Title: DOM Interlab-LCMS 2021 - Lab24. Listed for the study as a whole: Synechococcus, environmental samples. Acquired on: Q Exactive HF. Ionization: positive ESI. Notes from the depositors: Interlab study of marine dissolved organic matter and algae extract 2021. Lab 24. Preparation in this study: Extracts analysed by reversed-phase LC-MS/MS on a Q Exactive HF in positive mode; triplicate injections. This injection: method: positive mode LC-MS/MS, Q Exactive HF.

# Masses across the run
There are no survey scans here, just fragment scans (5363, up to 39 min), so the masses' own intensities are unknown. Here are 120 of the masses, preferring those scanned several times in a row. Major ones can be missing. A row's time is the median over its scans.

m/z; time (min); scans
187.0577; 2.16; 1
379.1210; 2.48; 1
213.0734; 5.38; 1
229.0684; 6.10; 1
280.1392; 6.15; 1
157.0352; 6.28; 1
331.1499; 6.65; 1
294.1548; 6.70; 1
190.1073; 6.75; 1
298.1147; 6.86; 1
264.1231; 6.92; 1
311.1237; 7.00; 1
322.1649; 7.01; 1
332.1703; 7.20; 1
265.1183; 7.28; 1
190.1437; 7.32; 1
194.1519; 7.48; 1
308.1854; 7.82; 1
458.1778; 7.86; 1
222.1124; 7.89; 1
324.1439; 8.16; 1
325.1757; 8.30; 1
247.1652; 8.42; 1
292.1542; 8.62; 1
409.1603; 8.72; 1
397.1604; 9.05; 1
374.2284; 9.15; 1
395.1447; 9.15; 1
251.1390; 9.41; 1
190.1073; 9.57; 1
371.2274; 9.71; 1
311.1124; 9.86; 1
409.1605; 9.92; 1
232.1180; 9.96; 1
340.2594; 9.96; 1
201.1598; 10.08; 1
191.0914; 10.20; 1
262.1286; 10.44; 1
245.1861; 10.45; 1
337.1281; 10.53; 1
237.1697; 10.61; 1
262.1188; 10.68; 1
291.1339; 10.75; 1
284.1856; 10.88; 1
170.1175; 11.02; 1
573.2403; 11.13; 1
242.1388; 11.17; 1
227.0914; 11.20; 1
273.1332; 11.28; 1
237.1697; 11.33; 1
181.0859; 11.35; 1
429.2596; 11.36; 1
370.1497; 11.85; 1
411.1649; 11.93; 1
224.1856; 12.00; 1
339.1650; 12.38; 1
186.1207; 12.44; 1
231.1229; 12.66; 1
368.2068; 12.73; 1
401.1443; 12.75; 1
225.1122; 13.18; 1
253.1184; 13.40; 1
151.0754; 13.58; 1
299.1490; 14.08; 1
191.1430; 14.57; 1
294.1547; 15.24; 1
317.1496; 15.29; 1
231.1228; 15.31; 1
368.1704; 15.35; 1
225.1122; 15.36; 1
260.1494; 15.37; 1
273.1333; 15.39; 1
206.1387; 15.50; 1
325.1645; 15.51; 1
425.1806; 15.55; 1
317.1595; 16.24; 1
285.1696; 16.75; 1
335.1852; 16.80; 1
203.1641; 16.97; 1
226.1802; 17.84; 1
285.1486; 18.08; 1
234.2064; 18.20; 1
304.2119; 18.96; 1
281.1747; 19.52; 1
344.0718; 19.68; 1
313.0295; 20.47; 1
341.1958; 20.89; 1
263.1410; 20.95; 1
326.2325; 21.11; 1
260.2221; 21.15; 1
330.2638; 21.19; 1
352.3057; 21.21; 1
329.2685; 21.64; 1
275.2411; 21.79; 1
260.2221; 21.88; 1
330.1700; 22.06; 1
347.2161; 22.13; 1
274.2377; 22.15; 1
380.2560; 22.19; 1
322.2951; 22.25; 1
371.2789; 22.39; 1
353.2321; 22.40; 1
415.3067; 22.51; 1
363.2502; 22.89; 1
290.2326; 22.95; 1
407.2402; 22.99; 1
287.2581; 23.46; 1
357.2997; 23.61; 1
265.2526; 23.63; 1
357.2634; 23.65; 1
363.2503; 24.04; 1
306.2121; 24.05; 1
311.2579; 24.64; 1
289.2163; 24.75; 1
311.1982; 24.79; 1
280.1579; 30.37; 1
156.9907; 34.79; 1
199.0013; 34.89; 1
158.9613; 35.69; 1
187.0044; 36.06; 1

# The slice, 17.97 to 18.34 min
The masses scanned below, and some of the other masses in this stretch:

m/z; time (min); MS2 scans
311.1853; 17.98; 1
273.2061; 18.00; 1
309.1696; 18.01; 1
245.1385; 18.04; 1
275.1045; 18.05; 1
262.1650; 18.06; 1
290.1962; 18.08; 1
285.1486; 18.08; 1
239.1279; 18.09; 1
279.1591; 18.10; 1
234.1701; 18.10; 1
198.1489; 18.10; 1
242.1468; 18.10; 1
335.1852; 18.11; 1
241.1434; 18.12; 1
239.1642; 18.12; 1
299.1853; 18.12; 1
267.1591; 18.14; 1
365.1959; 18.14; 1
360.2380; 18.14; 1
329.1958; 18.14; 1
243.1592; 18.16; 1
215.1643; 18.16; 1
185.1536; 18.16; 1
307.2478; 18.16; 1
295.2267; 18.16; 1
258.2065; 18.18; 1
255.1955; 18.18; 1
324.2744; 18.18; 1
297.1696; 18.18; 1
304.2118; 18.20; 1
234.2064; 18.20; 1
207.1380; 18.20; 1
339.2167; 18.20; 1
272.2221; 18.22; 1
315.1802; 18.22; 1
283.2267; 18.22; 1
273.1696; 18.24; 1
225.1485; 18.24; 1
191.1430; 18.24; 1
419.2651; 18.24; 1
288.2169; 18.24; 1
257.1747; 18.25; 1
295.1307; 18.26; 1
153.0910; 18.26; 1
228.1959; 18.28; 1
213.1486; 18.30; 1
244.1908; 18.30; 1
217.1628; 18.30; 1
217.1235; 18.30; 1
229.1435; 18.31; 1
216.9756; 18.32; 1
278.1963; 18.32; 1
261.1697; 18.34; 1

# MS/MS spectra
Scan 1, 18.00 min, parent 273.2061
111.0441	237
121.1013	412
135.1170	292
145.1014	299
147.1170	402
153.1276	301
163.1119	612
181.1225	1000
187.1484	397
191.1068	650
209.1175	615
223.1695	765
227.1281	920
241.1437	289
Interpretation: C15H29O4+; most likely C15H28O4 as [M+H]+. No structure assigned. Confidence 0.99.
Peak assignments: 111.0441 = C6H7O2+; 121.1013 = C9H13+; 135.1170 = C10H15+; 145.1014 = C11H13+; 147.1170 = C11H15+; 153.1276 = C10H17O+; 187.1484 = C14H19+; 223.1695 = C14H23O2+

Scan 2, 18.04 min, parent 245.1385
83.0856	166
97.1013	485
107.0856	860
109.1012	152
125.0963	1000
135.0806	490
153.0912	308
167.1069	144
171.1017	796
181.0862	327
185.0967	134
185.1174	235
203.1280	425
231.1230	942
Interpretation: C12H21O5+; most likely C12H20O5 as [M+H]+. No structure assigned. Confidence 0.84.
Peak assignments: 83.0856 = C6H11+; 97.1013 = C7H13+; 107.0856 = C8H11+; 109.1012 = C8H13+; 125.0963 = C8H13O+; 135.0806 = C9H11O+; 153.0912 = C9H13O2+ loss of C3H8O3; 167.1069 = C10H15O2+ loss of C2H6O3; 171.1017 = C9H15O3+ loss of C3H6O2; 181.0862 = C10H13O3+; 185.1174 = C10H17O3+ loss of C2H4O2; 203.1280 = C10H19O4+ loss of C2H2O; 231.1230 = C11H19O5+ loss of CH2
Possible structures for C12H20O5 [M+H]+ (probability): COC(=O)CCCCCCCC(=O)C(=O)OC (in silico) 19%; none of these 81%

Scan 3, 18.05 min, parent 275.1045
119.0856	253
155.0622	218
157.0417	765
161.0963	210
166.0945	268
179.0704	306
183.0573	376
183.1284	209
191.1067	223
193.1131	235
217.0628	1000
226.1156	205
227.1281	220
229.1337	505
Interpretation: C14H20KO3+; most likely C14H20O3 as [M+K]+. No structure assigned. Another ion of the same compound would help confirm this. Confidence 0.83.
Peak assignments: 119.0856 = C9H11+; 157.0417 = C9H10K+; 161.0963 = C11H13O+; 179.0704 = C10H11O3+ loss of C4H9K; 183.0573 = C11H12K+ loss of C3H8O3; 191.1067 = C12H15O2+ loss of C2H5KO; 217.0628 = C11H14KO2+ loss of C3H6O

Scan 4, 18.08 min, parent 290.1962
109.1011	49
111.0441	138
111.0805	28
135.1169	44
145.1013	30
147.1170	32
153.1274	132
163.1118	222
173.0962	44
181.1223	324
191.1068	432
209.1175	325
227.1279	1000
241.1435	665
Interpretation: C14H28NO5+; most likely C14H24O5 as [M+NH4]+. No structure assigned. Confidence 1.00.
Peak assignments: 109.1011 = C8H13+; 111.0441 = C6H7O2+; 135.1169 = C10H15+; 153.1274 = C10H17O+; 163.1118 = C11H15O+; 173.0962 = C12H13O+; 181.1223 = C11H17O2+; 191.1068 = C12H15O2+; 209.1175 = C12H17O3+; 227.1279 = C12H19O4+; 241.1435 = C13H21O4+

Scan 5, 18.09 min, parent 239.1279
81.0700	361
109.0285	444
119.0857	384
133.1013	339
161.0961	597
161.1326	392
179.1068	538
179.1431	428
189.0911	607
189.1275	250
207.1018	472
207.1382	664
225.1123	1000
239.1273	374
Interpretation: C13H19O4+; most likely C13H18O4 as [M+H]+. No structure assigned. Confidence 0.71.
Peak assignments: 81.0700 = C6H9+; 109.0285 = C6H5O2+; 119.0857 = C9H11+; 133.1013 = C10H13+; 161.0961 = C11H13O+ loss of C2H6O3; 161.1326 = C12H17+ loss of CH2O4; 179.1068 = C11H15O2+ loss of C2H4O2; 189.0911 = C12H13O2+; 207.1018 = C12H15O3+ loss of CH4O; 225.1123 = C12H17O4+ loss of CH2; 239.1273 = precursor

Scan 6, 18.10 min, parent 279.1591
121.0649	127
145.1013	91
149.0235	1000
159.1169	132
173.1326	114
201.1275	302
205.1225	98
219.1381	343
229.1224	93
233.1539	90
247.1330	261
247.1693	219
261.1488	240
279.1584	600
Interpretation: The ion is C16H23O4+. Confidence 1.00.
Peak assignments: 121.0649 = C8H9O+; 145.1013 = C11H13+; 149.0235 = C8H5O3+; 159.1169 = C12H15+; 173.1326 = C13H17+; 201.1275 = C14H17O+ loss of C2H6O3; 205.1225 = C13H17O2+ loss of C3H6O2; 219.1381 = C14H19O2+ loss of C2H4O2; 229.1224 = C15H17O2+; 233.1539 = C15H21O2+ loss of CH2O2; 247.1330 = C15H19O3+ loss of CH4O; 261.1488 = C16H21O3+ loss of H2O; 279.1584 = precursor

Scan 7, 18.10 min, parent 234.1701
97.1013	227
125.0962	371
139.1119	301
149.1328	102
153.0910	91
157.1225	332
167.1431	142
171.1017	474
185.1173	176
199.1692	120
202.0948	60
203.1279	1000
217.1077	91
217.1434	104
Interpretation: C11H24NO4+; most likely C11H20O4 as [M+NH4]+. No structure assigned. Confidence 0.97.
Peak assignments: 97.1013 = C7H13+; 125.0962 = C8H13O+; 139.1119 = C9H15O+; 153.0910 = C9H13O2+; 157.1225 = C9H17O2+ loss of C2H7NO2; 171.1017 = C9H15O3+; 185.1173 = C10H17O3+; 203.1279 = C10H19O4+ loss of CH5N; 217.1434 = C11H21O4+ loss of NH3

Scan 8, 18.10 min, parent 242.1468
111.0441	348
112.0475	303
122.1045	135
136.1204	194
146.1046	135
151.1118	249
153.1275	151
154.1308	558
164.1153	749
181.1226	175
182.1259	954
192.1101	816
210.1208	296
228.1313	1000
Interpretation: Best ion formula, uncertain: C13H21O4+. What was isolated is the M+1 isotope of that ion.

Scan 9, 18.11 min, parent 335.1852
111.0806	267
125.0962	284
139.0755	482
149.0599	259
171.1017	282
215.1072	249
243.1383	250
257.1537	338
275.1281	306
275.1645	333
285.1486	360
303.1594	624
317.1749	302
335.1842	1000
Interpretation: The ion is C19H27O5+. Confidence 0.99.
Peak assignments: 111.0806 = C7H11O+; 125.0962 = C8H13O+; 139.0755 = C8H11O2+; 149.0599 = C9H9O2+; 171.1017 = C9H15O3+; 215.1072 = C14H15O2+; 243.1383 = C16H19O2+ loss of C3H8O3; 257.1537 = C17H21O2+ loss of C2H6O3; 275.1281 = C16H19O4+ loss of C3H8O; 275.1645 = C17H23O3+ loss of C2H4O2; 285.1486 = C18H21O3+; 303.1594 = C18H23O4+ loss of CH4O; 317.1749 = C19H25O4+ loss of H2O; 335.1842 = precursor

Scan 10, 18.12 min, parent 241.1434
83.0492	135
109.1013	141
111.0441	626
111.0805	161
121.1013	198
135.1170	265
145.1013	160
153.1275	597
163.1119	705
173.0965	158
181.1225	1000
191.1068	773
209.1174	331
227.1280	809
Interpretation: The ion is C13H21O4+. Confidence 0.99.
Peak assignments: 83.0492 = C5H7O+; 109.1013 = C8H13+; 111.0441 = C6H7O2+; 111.0805 = C7H11O+; 121.1013 = C9H13+; 135.1170 = C10H15+; 145.1013 = C11H13+; 153.1275 = C10H17O+ loss of C3H4O3; 163.1119 = C11H15O+ loss of C2H6O3; 173.0965 = C12H13O+; 181.1225 = C11H17O2+ loss of C2H4O2; 191.1068 = C12H15O2+; 209.1174 = C12H17O3+ loss of CH4O; 227.1280 = C12H19O4+ loss of CH2

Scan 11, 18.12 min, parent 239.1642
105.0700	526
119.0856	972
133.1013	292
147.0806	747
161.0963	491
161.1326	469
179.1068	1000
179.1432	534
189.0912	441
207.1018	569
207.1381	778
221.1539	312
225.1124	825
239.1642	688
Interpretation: C14H23O3+; most likely C14H22O3 as [M+H]+. No structure assigned. Confidence 0.79.
Peak assignments: 105.0700 = C8H9+; 119.0856 = C9H11+; 133.1013 = C10H13+; 161.0963 = C11H13O+; 161.1326 = C12H17+ loss of C2H6O3; 179.1068 = C11H15O2+ loss of C3H8O; 179.1432 = C12H19O+ loss of C2H4O2; 207.1381 = C13H19O2+ loss of CH4O; 221.1539 = C14H21O2+ loss of H2O; 239.1642 = precursor

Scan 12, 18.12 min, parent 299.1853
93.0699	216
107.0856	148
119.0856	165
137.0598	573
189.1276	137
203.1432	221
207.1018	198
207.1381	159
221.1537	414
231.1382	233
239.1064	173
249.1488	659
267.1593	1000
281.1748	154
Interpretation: C16H27O5+; most likely C16H26O5 as [M+H]+. No structure assigned. Confidence 0.78.
Peak assignments: 93.0699 = C7H9+; 107.0856 = C8H11+; 119.0856 = C9H11+; 137.0598 = C8H9O2+; 189.1276 = C13H17O+; 203.1432 = C14H19O+; 207.1381 = C13H19O2+ loss of C3H8O3; 221.1537 = C14H21O2+ loss of C2H6O3; 231.1382 = C15H19O2+; 249.1488 = C15H21O3+; 267.1593 = C15H23O4+ loss of CH4O; 281.1748 = C16H25O4+ loss of H2O

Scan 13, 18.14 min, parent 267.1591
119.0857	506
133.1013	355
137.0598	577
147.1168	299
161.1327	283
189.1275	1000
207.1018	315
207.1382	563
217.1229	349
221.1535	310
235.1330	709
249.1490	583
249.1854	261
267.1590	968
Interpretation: The ion is C15H23O4+. Confidence 1.00.
Peak assignments: 119.0857 = C9H11+; 133.1013 = C10H13+; 137.0598 = C8H9O2+; 147.1168 = C11H15+; 161.1327 = C12H17+; 189.1275 = C13H17O+ loss of C2H6O3; 207.1018 = C12H15O3+ loss of C3H8O; 207.1382 = C13H19O2+ loss of C2H4O2; 217.1229 = C14H17O2+; 221.1535 = C14H21O2+ loss of CH2O2; 235.1330 = C14H19O3+ loss of CH4O; 249.1490 = C15H21O3+ loss of H2O; 267.1590 = precursor

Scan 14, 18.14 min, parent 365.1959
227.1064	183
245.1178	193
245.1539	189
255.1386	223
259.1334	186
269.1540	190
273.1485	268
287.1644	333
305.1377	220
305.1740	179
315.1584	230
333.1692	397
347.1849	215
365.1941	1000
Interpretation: C20H29O6+; most likely C20H28O6 as [M+H]+. No structure assigned. Confidence 0.83.
Peak assignments: 245.1178 = C15H17O3+; 245.1539 = C16H21O2+; 255.1386 = C17H19O2+; 259.1334 = C16H19O3+; 269.1540 = C18H21O2+; 273.1485 = C17H21O3+ loss of C3H8O3; 287.1644 = C18H23O3+ loss of C2H6O3; 305.1377 = C17H21O5+ loss of C3H8O; 315.1584 = C19H23O4+; 333.1692 = C19H25O5+ loss of CH4O; 347.1849 = C20H27O5+ loss of H2O; 365.1941 = precursor

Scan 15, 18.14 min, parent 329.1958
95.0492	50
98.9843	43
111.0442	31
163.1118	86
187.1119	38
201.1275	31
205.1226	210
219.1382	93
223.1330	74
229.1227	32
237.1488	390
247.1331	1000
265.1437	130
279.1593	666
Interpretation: The ion is C17H29O6+. Confidence 1.00.
Peak assignments: 95.0492 = C6H7O+; 163.1118 = C11H15O+; 219.1382 = C14H19O2+; 223.1330 = C13H19O3+; 237.1488 = C14H21O3+ loss of C3H8O3; 247.1331 = C15H19O3+; 265.1437 = C15H21O4+; 279.1593 = C16H23O4+

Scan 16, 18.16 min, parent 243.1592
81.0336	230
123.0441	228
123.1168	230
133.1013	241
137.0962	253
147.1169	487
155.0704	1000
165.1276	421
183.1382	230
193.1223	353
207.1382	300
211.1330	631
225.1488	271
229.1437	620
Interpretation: C13H23O4+; most likely C13H22O4 as [M+H]+. No structure assigned. Confidence 0.98.
Peak assignments: 81.0336 = C5H5O+; 123.0441 = C7H7O2+; 123.1168 = C9H15+; 133.1013 = C10H13+; 137.0962 = C9H13O+; 147.1169 = C11H15+; 155.0704 = C8H11O3+ loss of C5H12O; 165.1276 = C11H17O+ loss of C2H6O3; 183.1382 = C11H19O2+ loss of C2H4O2; 193.1223 = C12H17O2+; 207.1382 = C13H19O2+ loss of 2 H2O; 211.1330 = C12H19O3+ loss of CH4O; 225.1488 = C13H21O3+ loss of H2O; 229.1437 = C12H21O4+ loss of CH2

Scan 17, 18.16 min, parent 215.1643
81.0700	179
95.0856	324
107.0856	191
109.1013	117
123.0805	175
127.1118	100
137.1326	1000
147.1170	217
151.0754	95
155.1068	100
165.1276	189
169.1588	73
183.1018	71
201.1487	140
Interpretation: C12H23O3+; most likely C12H22O3 as [M+H]+. No structure assigned. Confidence 0.98.
Peak assignments: 81.0700 = C6H9+; 95.0856 = C7H11+; 107.0856 = C8H11+; 109.1013 = C8H13+; 127.1118 = C8H15O+ loss of C4H8O2; 137.1326 = C10H17+ loss of C2H6O3; 147.1170 = C11H15+; 155.1068 = C9H15O2+ loss of C3H8O; 165.1276 = C11H17O+; 169.1588 = C11H21O+ loss of CH2O2; 201.1487 = C11H21O3+ loss of CH2

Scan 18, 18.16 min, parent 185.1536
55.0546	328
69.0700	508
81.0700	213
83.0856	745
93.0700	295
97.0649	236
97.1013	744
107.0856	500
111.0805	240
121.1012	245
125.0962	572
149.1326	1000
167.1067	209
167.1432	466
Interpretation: C11H21O2+; most likely C11H20O2 as [M+H]+. No structure assigned. Confidence 0.81.
Peak assignments: 55.0546 = C4H7+; 69.0700 = C5H9+; 81.0700 = C6H9+; 83.0856 = C6H11+; 93.0700 = C7H9+; 97.0649 = C6H9O+ loss of C5H12O; 97.1013 = C7H13+ loss of C4H8O2; 107.0856 = C8H11+; 111.0805 = C7H11O+ loss of C4H10O; 121.1012 = C9H13+; 125.0962 = C8H13O+ loss of C3H8O; 149.1326 = C11H17+ loss of 2 H2O; 167.1432 = C11H19O+ loss of H2O

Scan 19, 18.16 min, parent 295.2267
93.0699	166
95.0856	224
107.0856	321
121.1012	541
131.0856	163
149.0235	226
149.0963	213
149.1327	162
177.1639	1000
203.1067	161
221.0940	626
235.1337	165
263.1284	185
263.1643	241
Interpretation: C18H31O3+; most likely C18H30O3 as [M+H]+. No structure assigned. Confidence 0.80.
Peak assignments: 93.0699 = C7H9+; 95.0856 = C7H11+; 107.0856 = C8H11+; 121.1012 = C9H13+; 131.0856 = C10H11+; 149.0963 = C10H13O+; 149.1327 = C11H17+; 177.1639 = C13H21+

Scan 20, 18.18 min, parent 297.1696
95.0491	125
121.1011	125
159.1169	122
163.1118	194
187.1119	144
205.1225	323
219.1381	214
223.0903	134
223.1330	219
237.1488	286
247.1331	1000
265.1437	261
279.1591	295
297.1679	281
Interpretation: The ion is C16H25O5+. Confidence 1.00.
Peak assignments: 95.0491 = C6H7O+; 121.1011 = C9H13+; 159.1169 = C12H15+; 163.1118 = C11H15O+; 187.1119 = C13H15O+; 205.1225 = C13H17O2+ loss of C3H8O3; 219.1381 = C14H19O2+ loss of C2H6O3; 223.1330 = C13H19O3+ loss of C3H6O2; 237.1488 = C14H21O3+ loss of C2H4O2; 247.1331 = C15H19O3+; 265.1437 = C15H21O4+ loss of CH4O; 279.1591 = C16H23O4+ loss of H2O; 297.1679 = precursor

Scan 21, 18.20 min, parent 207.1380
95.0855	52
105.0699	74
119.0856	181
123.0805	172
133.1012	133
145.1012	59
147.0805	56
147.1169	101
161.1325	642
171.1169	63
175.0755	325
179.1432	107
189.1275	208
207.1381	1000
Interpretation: The ion is C13H19O2+. Confidence 1.00.
Peak assignments: 95.0855 = C7H11+; 105.0699 = C8H9+; 119.0856 = C9H11+ loss of C4H8O2; 123.0805 = C8H11O+ loss of C5H8O; 133.1012 = C10H13+ loss of C3H6O2; 145.1012 = C11H13+ loss of C2H6O2; 147.0805 = C10H11O+ loss of C3H8O; 147.1169 = C11H15+ loss of C2H4O2; 161.1325 = C12H17+ loss of CH2O2; 171.1169 = C13H15+ loss of 2 H2O; 179.1432 = C12H19O+ loss of CO; 189.1275 = C13H17O+ loss of H2O; 207.1381 = precursor

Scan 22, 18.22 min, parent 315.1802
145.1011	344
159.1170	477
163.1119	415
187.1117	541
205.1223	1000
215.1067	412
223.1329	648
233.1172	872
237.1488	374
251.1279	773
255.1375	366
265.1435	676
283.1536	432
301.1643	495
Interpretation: C16H27O6+; most likely C16H26O6 as [M+H]+. No structure assigned. Confidence 0.97.
Peak assignments: 145.1011 = C11H13+; 159.1170 = C12H15+; 163.1119 = C11H15O+; 187.1117 = C13H15O+; 205.1223 = C13H17O2+; 215.1067 = C14H15O2+; 223.1329 = C13H19O3+ loss of C3H8O3; 233.1172 = C14H17O3+; 237.1488 = C14H21O3+ loss of C2H6O3; 251.1279 = C14H19O4+; 265.1435 = C15H21O4+; 283.1536 = C15H23O5+ loss of CH4O; 301.1643 = C15H25O6+ loss of CH2

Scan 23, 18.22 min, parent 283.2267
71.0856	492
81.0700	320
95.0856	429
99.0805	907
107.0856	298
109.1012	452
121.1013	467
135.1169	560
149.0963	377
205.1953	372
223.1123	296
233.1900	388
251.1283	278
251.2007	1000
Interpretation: C17H31O3+; most likely C17H30O3 as [M+H]+. No structure assigned. Confidence 0.88.
Peak assignments: 71.0856 = C5H11+; 81.0700 = C6H9+; 95.0856 = C7H11+; 99.0805 = C6H11O+; 107.0856 = C8H11+; 109.1012 = C8H13+; 121.1013 = C9H13+; 135.1169 = C10H15+; 149.0963 = C10H13O+; 205.1953 = C15H25+ loss of C2H6O3; 233.1900 = C16H25O+; 251.2007 = C16H27O2+ loss of CH4O

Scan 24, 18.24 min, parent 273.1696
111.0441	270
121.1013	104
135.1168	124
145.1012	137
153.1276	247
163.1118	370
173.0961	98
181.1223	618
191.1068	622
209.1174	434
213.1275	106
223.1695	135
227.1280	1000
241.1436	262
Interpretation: C14H25O5+; most likely C14H24O5 as [M+H]+. No structure assigned. Confidence 0.98.
Peak assignments: 111.0441 = C6H7O2+; 121.1013 = C9H13+; 135.1168 = C10H15+; 145.1012 = C11H13+; 153.1276 = C10H17O+; 163.1118 = C11H15O+; 173.0961 = C12H13O+; 181.1223 = C11H17O2+ loss of C3H8O3; 191.1068 = C12H15O2+; 209.1174 = C12H17O3+; 227.1280 = C12H19O4+ loss of C2H6O; 241.1436 = C13H21O4+ loss of CH4O

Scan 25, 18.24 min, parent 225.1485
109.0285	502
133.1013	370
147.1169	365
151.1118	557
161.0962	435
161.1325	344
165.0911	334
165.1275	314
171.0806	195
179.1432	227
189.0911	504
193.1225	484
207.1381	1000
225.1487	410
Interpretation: C13H21O3+; most likely C13H20O3 as [M+H]+. No structure assigned. Confidence 0.71.
Peak assignments: 109.0285 = C6H5O2+; 133.1013 = C10H13+ loss of C3H8O3; 147.1169 = C11H15+ loss of C2H6O3; 151.1118 = C10H15O+ loss of C3H6O2; 161.0962 = C11H13O+; 161.1325 = C12H17+ loss of CH2O2 + H2O; 165.0911 = C10H13O2+ loss of C3H8O; 165.1275 = C11H17O+ loss of C2H4O2; 179.1432 = C12H19O+ loss of CH2O2; 193.1225 = C12H17O2+ loss of CH4O; 207.1381 = C13H19O2+ loss of H2O; 225.1487 = precursor

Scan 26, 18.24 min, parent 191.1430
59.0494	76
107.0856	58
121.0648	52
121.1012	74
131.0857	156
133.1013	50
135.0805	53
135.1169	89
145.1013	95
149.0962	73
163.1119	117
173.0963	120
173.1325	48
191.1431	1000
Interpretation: The ion is C13H19O+. Confidence 1.00.
Peak assignments: 59.0494 = C3H7O+; 107.0856 = C8H11+ loss of C5H8O; 121.0648 = C8H9O+ loss of C5H10; 121.1012 = C9H13+ loss of C4H6O; 131.0857 = C10H11+ loss of C3H8O; 133.1013 = C10H13+ loss of C3H6O; 135.0805 = C9H11O+ loss of C4H8; 135.1169 = C10H15+ loss of C3H4O; 145.1013 = C11H13+ loss of C2H6O; 149.0962 = C10H13O+ loss of C3H6; 163.1119 = C11H15O+ loss of C2H4; 173.1325 = C13H17+ loss of H2O; 191.1431 = precursor

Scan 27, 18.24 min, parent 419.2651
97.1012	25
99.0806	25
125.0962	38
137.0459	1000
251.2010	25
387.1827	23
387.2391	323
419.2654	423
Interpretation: C22H35N4O4+; most likely C22H34N4O4 as [M+H]+. No structure assigned. Confidence 0.86.
Peak assignments: 137.0459 = C5H5N4O+; 387.2391 = C21H31N4O3+ loss of CH4O; 419.2654 = precursor

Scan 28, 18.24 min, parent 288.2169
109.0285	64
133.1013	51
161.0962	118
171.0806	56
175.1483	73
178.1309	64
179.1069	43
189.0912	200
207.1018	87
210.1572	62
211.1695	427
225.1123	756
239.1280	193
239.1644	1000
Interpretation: C15H30NO4+; most likely C15H26O4 as [M+NH4]+. No structure assigned. Confidence 0.94.
Peak assignments: 109.0285 = C6H5O2+; 133.1013 = C10H13+; 175.1483 = C13H19+; 211.1695 = C13H23O2+ loss of C2H7NO2; 239.1644 = C14H23O3+

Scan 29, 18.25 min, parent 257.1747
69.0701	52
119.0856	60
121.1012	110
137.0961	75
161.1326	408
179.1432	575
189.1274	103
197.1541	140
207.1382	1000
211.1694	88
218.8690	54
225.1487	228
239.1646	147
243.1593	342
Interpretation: The ion is C14H25O4+. Confidence 1.00.
Peak assignments: 69.0701 = C5H9+; 119.0856 = C9H11+; 121.1012 = C9H13+; 137.0961 = C9H13O+; 161.1326 = C12H17+; 179.1432 = C12H19O+ loss of C2H6O3; 189.1274 = C13H17O+; 197.1541 = C12H21O2+ loss of C2H4O2; 207.1382 = C13H19O2+; 211.1694 = C13H23O2+ loss of CH2O2; 225.1487 = C13H21O3+ loss of CH4O; 239.1646 = C14H23O3+ loss of H2O; 243.1593 = C13H23O4+ loss of CH2

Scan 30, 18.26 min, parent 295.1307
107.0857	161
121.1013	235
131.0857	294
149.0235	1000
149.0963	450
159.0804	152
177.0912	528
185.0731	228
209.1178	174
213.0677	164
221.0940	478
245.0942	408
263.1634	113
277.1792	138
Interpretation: C14H24KO4+; most likely C14H24O4 as [M+K]+. No structure assigned. Another ion of the same compound would help confirm this. Confidence 0.88.
Peak assignments: 107.0857 = C8H11+; 121.1013 = C9H13+; 131.0857 = C10H11+; 149.0963 = C10H13O+; 159.0804 = C11H11O+; 177.0912 = C11H13O2+; 185.0731 = C11H14K+; 209.1178 = C12H17O3+; 213.0677 = C12H14KO+; 221.0940 = C11H18KO2+ loss of C3H6O2; 245.0942 = C13H18KO2+

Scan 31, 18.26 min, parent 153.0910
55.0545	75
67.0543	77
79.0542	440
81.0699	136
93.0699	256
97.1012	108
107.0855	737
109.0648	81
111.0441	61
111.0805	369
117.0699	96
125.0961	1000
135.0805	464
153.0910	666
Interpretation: The ion is C9H13O2+. Possibly formed in the source. Confidence 1.00.
Peak assignments: 55.0545 = C4H7+ loss of C5H6O2; 67.0543 = C5H7+ loss of C4H6O2; 79.0542 = C6H7+ loss of C3H6O2; 81.0699 = C6H9+ loss of C3H4O2; 93.0699 = C7H9+ loss of C2H4O2; 97.1012 = C7H13+ loss of C2O2; 107.0855 = C8H11+ loss of CH2O2; 109.0648 = C7H9O+ loss of C2H4O; 111.0441 = C6H7O2+ loss of C3H6; 111.0805 = C7H11O+ loss of C2H2O; 117.0699 = C9H9+ loss of 2 H2O; 125.0961 = C8H13O+ loss of CO; 135.0805 = C9H11O+ loss of H2O; 153.0910 = precursor

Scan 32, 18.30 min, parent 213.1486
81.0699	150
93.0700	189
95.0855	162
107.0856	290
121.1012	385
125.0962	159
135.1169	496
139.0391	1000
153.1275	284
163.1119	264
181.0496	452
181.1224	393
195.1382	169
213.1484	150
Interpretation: The ion is C12H21O3+. Confidence 0.98.
Peak assignments: 81.0699 = C6H9+; 93.0700 = C7H9+; 95.0855 = C7H11+; 107.0856 = C8H11+; 121.1012 = C9H13+ loss of C3H8O3; 125.0962 = C8H13O+ loss of C4H8O2; 135.1169 = C10H15+ loss of C2H6O3; 153.1275 = C10H17O+ loss of C2H4O2; 163.1119 = C11H15O+; 181.1224 = C11H17O2+ loss of CH4O; 195.1382 = C12H19O2+ loss of H2O; 213.1484 = precursor

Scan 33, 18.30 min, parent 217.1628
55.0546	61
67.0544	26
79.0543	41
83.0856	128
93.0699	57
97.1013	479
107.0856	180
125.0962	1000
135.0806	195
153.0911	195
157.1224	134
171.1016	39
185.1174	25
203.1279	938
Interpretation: C12H25OS+; most likely C12H24OS as [M+H]+. No structure assigned. Confidence 0.84.
Peak assignments: 55.0546 = C4H7+; 79.0543 = C6H7+; 83.0856 = C6H11+; 93.0699 = C7H9+; 97.1013 = C7H13+; 107.0856 = C8H11+; 125.0962 = C8H13O+

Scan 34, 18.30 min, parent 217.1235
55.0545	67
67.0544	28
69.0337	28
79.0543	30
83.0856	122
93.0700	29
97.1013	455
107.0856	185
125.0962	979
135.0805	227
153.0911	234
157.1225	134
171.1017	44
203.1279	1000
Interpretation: By mass alone: 135.0805 C9H11O+, 125.0962 C8H13O+, 107.0856 C8H11+, 97.1013 C7H13+, 83.0856 C6H11+, 55.0545 C4H7+.

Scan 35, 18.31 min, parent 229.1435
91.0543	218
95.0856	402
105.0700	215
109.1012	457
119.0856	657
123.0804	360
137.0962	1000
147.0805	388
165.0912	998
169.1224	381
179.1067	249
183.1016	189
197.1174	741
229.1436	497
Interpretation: The ion is C12H21O4+. Confidence 1.00. Likely class: Fatty Acyls.
Peak assignments: 91.0543 = C7H7+; 95.0856 = C7H11+; 105.0700 = C8H9+; 109.1012 = C8H13+; 119.0856 = C9H11+; 123.0804 = C8H11O+; 137.0962 = C9H13O+ loss of C3H8O3; 147.0805 = C10H11O+; 165.0912 = C10H13O2+; 169.1224 = C10H17O2+ loss of C2H4O2; 179.1067 = C11H15O2+; 183.1016 = C10H15O3+ loss of C2H6O; 197.1174 = C11H17O3+ loss of CH4O; 229.1436 = precursor

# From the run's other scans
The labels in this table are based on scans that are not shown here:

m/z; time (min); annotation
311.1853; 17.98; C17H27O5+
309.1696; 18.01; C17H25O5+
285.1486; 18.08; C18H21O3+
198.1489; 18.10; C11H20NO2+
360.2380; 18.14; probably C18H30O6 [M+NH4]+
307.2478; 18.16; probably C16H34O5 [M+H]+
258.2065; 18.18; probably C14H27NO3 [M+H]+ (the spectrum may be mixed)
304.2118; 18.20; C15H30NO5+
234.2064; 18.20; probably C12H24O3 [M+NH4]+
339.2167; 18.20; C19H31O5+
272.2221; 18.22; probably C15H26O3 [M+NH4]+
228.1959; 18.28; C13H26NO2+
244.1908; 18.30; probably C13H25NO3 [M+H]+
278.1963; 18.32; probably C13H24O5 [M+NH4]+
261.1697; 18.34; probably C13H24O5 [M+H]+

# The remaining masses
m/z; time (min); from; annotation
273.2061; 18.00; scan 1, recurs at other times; probably C15H28O4 [M+H]+ (perhaps background, or a peak's tail)
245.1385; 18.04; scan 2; probably C12H20O5 [M+H]+
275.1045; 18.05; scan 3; probably C14H20O3 [M+K]+
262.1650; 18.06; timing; probably [M+NH4]+ of the molecule that gives 245.1385 (C12H20O5)
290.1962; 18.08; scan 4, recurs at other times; probably C14H24O5 [M+NH4]+ (perhaps background, or a peak's tail)
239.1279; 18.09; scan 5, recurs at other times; probably C13H18O4 [M+H]+ (perhaps background, or a peak's tail)
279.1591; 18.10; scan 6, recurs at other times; C16H23O4+ (perhaps background, or a peak's tail)
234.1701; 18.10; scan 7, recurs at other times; probably C11H20O4 [M+NH4]+ (perhaps background, or a peak's tail)
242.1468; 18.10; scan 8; perhaps an isotope peak of C13H21O4+
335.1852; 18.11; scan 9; C19H27O5+
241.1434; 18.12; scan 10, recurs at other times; C13H21O4+ (perhaps background, or a peak's tail)
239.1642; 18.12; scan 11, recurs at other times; probably C14H22O3 [M+H]+ (perhaps background, or a peak's tail)
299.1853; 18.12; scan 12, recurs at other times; probably C16H26O5 [M+H]+ (perhaps background, or a peak's tail)
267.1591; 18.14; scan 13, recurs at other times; C15H23O4+ (perhaps background, or a peak's tail)
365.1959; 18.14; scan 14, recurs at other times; probably C20H28O6 [M+H]+ (perhaps background, or a peak's tail)
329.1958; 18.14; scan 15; C17H29O6+
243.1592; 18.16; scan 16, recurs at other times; probably C13H22O4 [M+H]+ (perhaps background, or a peak's tail)
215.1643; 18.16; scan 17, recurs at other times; probably C12H22O3 [M+H]+ (perhaps background, or a peak's tail)
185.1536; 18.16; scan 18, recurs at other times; probably C11H20O2 [M+H]+ (perhaps background, or a peak's tail)
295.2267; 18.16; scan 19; probably C18H30O3 [M+H]+
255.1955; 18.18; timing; probably [M+H]+ of the molecule that gives 272.2221 (C15H26O3)
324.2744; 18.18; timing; probably [M+NH4]+ of the molecule that gives 307.2478 (C16H34O5)
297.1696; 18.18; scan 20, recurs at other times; C16H25O5+ (perhaps background, or a peak's tail)
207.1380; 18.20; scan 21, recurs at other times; C13H19O2+ (perhaps background, or a peak's tail)
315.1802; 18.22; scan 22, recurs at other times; probably C16H26O6 [M+H]+ (perhaps background, or a peak's tail)
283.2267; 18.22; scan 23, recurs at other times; probably C17H30O3 [M+H]+ (perhaps background, or a peak's tail)
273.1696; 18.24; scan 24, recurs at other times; probably C14H24O5 [M+H]+ (perhaps background, or a peak's tail)
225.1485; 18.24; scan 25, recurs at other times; probably C13H20O3 [M+H]+ (perhaps background, or a peak's tail)
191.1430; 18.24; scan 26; C13H19O+
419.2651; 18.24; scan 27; probably C22H34N4O4 [M+H]+
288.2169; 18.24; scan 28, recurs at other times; probably C15H26O4 [M+NH4]+ (perhaps background, or a peak's tail)
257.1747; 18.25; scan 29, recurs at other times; C14H25O4+ (perhaps background, or a peak's tail)
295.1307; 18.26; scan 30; probably C14H24O4 [M+K]+
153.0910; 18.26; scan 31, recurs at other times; C9H13O2+ (perhaps background, or a peak's tail)
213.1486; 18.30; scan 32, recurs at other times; C12H21O3+ (perhaps background, or a peak's tail)
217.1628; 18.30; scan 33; probably C12H24OS [M+H]+
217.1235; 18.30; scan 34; no label
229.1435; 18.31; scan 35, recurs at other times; C12H21O4+ (perhaps background, or a peak's tail)
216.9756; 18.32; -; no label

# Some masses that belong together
- At 18.04 min, 2 masses probably come from one molecule, C12H20O5: 245.1385 [M+H]+ and 262.1650 [M+NH4]+.
- At 18.16 min, 2 masses probably come from one molecule, C16H34O5: 307.2478 [M+H]+ and 324.2744 [M+NH4]+.
- At 18.22 min, 2 masses probably come from one molecule, C15H26O3: 272.2221 [M+NH4]+ and 255.1955 [M+H]+.